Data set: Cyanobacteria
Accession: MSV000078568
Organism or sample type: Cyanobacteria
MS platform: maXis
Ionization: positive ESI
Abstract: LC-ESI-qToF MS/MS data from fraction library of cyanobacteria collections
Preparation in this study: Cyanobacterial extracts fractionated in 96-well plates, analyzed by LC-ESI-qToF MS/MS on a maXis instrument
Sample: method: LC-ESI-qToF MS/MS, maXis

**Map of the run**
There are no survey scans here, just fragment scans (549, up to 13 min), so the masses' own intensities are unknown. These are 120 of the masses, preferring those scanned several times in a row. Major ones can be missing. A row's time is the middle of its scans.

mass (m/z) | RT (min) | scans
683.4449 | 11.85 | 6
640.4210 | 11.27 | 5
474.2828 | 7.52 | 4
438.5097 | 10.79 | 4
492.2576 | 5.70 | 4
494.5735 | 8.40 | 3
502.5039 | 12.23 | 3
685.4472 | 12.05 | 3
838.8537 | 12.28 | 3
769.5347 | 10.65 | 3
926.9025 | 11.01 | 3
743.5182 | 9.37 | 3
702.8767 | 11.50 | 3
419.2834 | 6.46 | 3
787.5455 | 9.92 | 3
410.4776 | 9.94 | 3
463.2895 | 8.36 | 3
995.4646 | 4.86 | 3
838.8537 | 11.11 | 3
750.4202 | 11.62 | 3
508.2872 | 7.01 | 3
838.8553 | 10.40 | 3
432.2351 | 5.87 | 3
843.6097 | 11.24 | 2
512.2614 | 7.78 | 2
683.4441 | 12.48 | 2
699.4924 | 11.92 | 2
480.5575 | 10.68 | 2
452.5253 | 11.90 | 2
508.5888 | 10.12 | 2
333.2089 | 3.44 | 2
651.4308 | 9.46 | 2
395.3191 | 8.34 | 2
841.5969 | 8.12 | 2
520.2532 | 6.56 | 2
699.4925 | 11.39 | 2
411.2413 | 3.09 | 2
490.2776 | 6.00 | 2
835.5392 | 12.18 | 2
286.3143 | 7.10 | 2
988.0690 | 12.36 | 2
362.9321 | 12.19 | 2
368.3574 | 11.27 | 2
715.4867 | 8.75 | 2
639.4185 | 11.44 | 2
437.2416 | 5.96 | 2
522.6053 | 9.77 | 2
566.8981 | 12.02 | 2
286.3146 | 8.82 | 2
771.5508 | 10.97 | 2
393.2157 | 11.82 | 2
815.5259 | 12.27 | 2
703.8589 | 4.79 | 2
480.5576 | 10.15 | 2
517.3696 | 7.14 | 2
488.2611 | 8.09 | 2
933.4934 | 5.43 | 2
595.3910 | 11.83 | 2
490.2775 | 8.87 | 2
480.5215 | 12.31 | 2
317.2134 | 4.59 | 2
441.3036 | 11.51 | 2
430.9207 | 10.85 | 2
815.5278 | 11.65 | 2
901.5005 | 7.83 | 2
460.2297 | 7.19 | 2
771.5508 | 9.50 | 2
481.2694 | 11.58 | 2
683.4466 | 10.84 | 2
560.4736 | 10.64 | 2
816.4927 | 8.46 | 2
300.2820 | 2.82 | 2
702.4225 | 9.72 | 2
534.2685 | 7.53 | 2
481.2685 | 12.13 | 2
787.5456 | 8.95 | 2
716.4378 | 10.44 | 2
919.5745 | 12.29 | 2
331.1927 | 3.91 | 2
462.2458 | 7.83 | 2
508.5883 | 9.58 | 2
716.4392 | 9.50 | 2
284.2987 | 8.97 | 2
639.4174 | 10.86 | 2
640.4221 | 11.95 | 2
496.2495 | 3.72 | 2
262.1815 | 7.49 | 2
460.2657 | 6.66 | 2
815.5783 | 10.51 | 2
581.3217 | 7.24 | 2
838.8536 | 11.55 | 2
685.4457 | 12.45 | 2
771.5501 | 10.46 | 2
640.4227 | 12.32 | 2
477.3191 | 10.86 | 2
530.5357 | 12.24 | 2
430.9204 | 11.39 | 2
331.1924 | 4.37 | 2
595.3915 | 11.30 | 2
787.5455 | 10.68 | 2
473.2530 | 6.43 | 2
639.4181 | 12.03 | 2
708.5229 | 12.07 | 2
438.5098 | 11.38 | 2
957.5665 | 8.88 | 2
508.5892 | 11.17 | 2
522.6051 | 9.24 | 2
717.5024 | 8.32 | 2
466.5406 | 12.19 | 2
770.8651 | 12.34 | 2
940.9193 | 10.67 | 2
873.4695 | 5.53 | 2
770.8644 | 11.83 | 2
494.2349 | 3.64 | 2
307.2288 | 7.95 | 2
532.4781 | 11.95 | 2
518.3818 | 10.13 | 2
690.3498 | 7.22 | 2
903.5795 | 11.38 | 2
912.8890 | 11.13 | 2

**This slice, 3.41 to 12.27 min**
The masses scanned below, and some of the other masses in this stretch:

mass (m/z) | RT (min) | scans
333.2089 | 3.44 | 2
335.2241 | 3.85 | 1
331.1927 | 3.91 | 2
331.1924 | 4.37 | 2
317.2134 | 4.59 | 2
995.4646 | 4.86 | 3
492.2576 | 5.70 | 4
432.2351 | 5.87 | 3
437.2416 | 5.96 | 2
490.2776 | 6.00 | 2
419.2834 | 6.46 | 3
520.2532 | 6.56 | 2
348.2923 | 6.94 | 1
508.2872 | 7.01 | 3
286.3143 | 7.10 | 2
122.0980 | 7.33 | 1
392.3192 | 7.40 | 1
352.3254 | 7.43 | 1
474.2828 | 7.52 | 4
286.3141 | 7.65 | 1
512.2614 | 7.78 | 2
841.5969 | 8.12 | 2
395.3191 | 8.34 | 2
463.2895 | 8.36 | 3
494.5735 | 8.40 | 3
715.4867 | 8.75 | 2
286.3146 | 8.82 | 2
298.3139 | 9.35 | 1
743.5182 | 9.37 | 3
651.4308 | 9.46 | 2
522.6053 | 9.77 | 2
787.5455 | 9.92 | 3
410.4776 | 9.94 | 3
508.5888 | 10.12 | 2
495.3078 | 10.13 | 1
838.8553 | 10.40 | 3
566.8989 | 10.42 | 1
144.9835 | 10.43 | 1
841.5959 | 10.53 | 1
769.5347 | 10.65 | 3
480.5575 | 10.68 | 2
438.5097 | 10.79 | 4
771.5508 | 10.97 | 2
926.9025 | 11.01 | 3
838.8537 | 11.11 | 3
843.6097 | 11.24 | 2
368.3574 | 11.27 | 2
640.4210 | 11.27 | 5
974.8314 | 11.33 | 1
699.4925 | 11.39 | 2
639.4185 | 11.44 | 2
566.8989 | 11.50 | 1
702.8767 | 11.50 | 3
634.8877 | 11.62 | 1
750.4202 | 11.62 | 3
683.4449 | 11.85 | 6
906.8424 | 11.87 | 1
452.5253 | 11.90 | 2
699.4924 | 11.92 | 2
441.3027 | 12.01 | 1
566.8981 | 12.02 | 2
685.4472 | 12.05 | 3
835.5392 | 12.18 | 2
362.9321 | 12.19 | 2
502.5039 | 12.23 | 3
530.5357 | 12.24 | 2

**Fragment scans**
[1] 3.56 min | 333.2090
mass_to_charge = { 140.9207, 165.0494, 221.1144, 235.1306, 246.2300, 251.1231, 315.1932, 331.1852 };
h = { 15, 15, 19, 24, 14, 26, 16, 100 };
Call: Best ion formula, uncertain: C20H29O4+. This scan alone may not settle the call.

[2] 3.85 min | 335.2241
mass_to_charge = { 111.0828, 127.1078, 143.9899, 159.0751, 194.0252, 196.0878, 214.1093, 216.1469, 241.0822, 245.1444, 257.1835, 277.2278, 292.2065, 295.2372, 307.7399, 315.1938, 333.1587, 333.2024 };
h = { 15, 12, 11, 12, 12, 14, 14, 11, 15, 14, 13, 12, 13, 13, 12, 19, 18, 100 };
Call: Best ion formula, uncertain: C20H31O4+. This scan alone may not settle the call.

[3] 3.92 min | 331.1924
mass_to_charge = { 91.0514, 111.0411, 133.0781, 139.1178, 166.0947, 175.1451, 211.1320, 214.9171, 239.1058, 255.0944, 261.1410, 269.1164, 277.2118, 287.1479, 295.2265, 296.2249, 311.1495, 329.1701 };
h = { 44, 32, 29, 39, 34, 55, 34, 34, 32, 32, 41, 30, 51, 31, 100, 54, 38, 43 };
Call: Best ion formula, uncertain: C20H27O4+. This scan alone may not settle the call.

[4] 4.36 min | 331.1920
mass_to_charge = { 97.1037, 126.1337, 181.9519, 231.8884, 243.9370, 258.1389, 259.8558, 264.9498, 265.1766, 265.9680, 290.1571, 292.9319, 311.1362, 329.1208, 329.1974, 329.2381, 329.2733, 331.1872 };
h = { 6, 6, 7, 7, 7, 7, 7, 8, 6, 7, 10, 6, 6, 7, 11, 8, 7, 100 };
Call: Best ion formula, uncertain: C18H28NaO4+. This scan alone may not settle the call.

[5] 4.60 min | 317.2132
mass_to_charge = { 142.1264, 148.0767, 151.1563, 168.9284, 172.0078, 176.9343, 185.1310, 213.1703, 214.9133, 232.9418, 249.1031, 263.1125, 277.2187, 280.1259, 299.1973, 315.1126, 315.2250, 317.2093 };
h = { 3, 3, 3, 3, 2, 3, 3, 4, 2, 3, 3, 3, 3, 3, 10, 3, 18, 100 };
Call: Best ion formula, uncertain: C20H29O3+. This scan alone may not settle the call.

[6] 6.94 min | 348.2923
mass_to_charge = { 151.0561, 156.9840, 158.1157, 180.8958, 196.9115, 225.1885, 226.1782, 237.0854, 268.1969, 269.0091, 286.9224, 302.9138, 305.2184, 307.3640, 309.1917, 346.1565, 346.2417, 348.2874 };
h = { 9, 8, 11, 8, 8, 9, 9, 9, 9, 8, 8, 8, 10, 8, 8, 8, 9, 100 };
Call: Best ion formula, uncertain: C22H38NO2+. This scan alone may not settle the call.

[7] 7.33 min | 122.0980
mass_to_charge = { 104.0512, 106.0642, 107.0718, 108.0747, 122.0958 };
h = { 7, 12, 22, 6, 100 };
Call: [M+H]+ of C8H11N; a weak lead is N,N-Dimethylaniline, CN(C)c1ccccc1 or something close to it. (p = 0.57).
Possible structures for C8H11N [M+H]+ (probability):
  N,N-Dimethylaniline, CN(C)c1ccccc1 29%
  2,4,6-Trimethylpyridine, Cc1cc(C)nc(C)c1 5%
  other 66%
Peak assignments:
  106.0642 = C7H8N+ (CH4 lost)
  122.0958 = C8H12N+ precursor

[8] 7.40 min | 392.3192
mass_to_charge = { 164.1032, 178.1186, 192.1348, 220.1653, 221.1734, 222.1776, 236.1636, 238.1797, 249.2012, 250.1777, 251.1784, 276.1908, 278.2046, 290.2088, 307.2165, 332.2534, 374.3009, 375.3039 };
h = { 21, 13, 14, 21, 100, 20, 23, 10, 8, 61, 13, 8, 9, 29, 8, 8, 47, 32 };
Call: Best ion formula, uncertain: C24H42NO3+. This scan alone may not settle the call.

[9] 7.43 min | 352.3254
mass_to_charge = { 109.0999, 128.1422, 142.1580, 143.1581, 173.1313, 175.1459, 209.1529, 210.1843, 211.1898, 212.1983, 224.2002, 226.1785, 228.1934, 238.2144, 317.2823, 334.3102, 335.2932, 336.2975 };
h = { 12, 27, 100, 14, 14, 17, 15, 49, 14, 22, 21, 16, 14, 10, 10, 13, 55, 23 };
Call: Likely formula C22H41NO2 ([M+H]+, ion C22H42NO2+). (p = 0.73).
Peak assignments:
  109.0999 = C8H13+
  128.1422 = C8H18N+
  142.1580 = C9H20N+
  173.1313 = C13H17+
  175.1459 = C13H19+
  209.1529 = C13H21O2+ (C9H21N lost)
  210.1843 = C13H24NO+ (C9H18O lost)
  212.1983 = C13H26NO+ (C9H16O lost)
  224.2002 = C14H26NO+ (C8H16O lost)
  226.1785 = C13H24NO2+ (C9H18 lost)
  228.1934 = C13H26NO2+ (C9H16 lost)
  238.2144 = C15H28NO+ (C7H14O lost)
  317.2823 = C22H37O+ (H2O + NH3 lost)
  334.3102 = C22H40NO+ (H2O lost)
  335.2932 = C22H39O2+ (NH3 lost)

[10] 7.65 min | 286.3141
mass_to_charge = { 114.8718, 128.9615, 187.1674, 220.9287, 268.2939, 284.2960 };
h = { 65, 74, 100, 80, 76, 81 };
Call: Best ion formula, uncertain: C18H40NO+. This scan alone may not settle the call.

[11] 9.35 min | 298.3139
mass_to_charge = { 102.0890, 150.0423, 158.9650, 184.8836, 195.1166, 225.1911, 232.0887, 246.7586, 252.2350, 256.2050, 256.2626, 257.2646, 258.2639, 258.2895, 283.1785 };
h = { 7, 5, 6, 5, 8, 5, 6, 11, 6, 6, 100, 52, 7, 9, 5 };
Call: Likely formula C19H39NO ([M+H]+, ion C19H40NO+). This scan alone may not settle the call. (p = 0.83).
Peak assignments:
  256.2626 = C16H34NO+ (C3H6 lost)

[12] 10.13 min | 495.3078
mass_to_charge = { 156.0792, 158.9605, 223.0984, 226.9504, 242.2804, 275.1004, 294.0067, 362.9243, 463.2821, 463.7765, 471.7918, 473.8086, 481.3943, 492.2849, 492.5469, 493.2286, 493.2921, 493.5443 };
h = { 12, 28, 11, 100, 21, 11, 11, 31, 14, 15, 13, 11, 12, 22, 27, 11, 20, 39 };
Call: Best ion formula, uncertain: C29H44NaO5+. Another ion of the same compound would help confirm this.

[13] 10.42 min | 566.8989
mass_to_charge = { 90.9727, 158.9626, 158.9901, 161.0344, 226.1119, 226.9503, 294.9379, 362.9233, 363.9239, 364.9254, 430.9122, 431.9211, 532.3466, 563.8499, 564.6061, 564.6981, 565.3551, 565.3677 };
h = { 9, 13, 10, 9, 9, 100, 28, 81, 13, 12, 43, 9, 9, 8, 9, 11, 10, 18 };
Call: Likely inorganic or metal-containing ion. This scan alone may not settle the call. (p = 0.67)

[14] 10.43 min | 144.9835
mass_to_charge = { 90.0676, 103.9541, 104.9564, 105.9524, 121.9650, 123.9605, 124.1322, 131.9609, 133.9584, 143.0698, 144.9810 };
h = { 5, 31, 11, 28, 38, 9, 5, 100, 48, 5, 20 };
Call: Likely inorganic or metal-containing ion. (p = 0.80)

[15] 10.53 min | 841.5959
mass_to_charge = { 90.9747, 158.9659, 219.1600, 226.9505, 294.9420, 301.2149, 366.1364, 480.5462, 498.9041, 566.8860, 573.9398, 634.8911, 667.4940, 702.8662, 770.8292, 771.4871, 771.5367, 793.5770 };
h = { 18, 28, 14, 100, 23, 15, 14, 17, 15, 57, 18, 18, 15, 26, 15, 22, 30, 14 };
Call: Best ion formula, uncertain: C52H82NaO7+. Another ion of the same compound would help confirm this. Much of the strong signal is not assigned to this ion.

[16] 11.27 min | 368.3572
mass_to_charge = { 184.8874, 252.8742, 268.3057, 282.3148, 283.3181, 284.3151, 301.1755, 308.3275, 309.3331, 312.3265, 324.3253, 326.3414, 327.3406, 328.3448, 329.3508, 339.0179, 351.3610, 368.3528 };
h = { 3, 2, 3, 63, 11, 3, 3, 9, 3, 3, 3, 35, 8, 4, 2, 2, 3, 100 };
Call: Best ion formula, uncertain: C23H46NO2+. (p = 0.78).
Peak assignments:
  282.3148 = C19H40N+ (C4H6O2 lost)
  308.3275 = C21H42N+ (C2H4O2 lost)
  312.3265 = C20H42NO+ (C3H4O lost)
  324.3253 = C21H42NO+ (C2H4O lost)
  326.3414 = C21H44NO+ (C2H2O lost)
  368.3528 = C23H46NO2+ precursor

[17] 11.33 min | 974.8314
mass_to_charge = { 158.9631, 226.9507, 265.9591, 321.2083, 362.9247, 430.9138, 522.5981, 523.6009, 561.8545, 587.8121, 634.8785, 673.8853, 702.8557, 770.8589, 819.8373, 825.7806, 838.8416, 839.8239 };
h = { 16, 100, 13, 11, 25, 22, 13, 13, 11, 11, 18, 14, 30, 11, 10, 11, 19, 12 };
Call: Best ion formula, uncertain: C58H113NNaO8+. Another ion of the same compound would help confirm this. Much of the strong signal is not assigned to this ion.

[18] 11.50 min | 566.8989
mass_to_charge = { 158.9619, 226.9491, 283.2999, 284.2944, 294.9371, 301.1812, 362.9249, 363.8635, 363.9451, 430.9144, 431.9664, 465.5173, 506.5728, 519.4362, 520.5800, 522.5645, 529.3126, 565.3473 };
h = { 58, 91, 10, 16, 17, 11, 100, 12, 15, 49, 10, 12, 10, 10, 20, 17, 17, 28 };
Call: Likely inorganic or metal-containing ion. This scan alone may not settle the call. (p = 0.69)

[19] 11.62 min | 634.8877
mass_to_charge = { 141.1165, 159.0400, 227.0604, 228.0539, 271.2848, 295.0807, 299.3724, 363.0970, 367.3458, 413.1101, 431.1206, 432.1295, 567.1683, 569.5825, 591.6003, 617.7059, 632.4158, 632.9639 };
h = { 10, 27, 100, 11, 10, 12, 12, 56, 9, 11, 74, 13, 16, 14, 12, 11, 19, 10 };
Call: Likely inorganic or metal-containing ion. This scan alone may not settle the call. (p = 0.69)

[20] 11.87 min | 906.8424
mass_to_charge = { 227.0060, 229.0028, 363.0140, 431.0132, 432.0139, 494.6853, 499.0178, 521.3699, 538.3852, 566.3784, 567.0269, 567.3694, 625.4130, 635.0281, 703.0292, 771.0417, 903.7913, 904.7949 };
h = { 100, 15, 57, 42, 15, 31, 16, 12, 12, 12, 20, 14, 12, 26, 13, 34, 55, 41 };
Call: Best ion formula, uncertain: C57H112NO6+. This scan alone may not settle the call. Much of the strong signal is not assigned to this ion.

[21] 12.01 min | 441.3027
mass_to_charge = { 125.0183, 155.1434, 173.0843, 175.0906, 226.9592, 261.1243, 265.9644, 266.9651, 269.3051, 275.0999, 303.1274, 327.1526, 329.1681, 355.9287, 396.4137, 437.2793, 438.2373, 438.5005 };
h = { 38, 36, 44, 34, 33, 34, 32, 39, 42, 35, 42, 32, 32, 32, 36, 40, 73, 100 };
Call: Best ion formula, uncertain: C26H42NaO4+. This scan alone may not settle the call.

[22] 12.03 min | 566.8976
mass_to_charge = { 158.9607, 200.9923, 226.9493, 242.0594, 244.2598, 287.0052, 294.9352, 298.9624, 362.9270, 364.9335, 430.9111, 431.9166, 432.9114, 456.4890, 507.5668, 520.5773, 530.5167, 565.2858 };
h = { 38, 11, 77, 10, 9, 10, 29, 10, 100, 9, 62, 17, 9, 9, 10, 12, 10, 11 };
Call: Likely inorganic or metal-containing ion. This scan alone may not settle the call. (p = 0.70)

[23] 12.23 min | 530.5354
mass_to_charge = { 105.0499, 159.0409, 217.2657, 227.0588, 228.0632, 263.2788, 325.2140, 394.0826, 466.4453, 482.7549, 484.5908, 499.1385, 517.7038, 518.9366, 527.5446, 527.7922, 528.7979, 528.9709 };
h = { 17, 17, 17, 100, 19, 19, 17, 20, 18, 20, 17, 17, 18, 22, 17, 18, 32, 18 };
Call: Likely inorganic or metal-containing ion. This scan alone may not settle the call. (p = 0.57)

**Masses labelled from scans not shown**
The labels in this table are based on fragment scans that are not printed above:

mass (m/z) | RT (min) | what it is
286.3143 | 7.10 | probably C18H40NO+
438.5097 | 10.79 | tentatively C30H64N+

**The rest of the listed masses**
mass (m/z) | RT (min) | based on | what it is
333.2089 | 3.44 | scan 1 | tentatively C20H29O4+
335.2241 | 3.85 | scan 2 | tentatively C20H31O4+
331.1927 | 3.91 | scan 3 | tentatively C20H27O4+
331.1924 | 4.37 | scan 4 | tentatively C18H28NaO4+
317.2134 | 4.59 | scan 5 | tentatively C20H29O3+
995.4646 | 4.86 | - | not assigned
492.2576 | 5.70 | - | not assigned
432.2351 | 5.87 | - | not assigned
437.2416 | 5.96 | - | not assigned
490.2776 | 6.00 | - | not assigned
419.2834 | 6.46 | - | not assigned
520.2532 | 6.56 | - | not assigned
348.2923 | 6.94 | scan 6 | tentatively C22H38NO2+
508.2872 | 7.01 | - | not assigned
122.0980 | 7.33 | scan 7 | tentatively N,N-Dimethylaniline or an isomer, C8H11N [M+H]+, usually a lab contaminant
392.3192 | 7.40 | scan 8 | tentatively C24H42NO3+
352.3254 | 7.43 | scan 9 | probably C22H41NO2 [M+H]+
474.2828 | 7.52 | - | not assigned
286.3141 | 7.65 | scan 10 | tentatively C18H40NO+
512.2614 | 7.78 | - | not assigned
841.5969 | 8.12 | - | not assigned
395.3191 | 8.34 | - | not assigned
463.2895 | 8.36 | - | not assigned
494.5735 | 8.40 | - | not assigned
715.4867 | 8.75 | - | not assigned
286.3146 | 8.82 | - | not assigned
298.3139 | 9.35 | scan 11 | probably C19H39NO [M+H]+
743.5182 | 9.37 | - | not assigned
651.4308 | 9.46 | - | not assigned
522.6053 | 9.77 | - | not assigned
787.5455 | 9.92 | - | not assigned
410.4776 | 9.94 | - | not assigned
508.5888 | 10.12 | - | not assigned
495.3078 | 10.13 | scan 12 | tentatively C29H44NaO5+
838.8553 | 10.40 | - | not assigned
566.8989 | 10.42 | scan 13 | probably an inorganic or metal-containing ion
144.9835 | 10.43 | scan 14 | probably an inorganic or metal-containing ion
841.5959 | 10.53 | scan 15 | tentatively C52H82NaO7+ (the spectrum may be mixed)
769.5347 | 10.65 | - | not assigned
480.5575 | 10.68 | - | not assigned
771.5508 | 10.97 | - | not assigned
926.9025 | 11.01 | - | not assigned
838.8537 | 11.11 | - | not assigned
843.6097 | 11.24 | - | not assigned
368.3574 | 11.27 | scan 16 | tentatively C23H46NO2+
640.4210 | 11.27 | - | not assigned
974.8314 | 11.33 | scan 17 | tentatively C58H113NNaO8+ (the spectrum may be mixed)
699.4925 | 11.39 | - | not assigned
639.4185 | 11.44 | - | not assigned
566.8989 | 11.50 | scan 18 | probably an inorganic or metal-containing ion
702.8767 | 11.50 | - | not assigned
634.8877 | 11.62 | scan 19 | probably an inorganic or metal-containing ion
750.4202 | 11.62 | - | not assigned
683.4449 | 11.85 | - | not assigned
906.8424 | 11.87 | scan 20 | tentatively C57H112NO6+ (the spectrum may be mixed)
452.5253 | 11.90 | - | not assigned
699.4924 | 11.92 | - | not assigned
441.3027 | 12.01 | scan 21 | tentatively C26H42NaO4+
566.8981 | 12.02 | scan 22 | probably an inorganic or metal-containing ion
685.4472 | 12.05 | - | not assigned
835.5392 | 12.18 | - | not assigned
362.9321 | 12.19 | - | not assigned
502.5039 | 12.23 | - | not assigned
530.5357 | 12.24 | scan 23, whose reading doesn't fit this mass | not assigned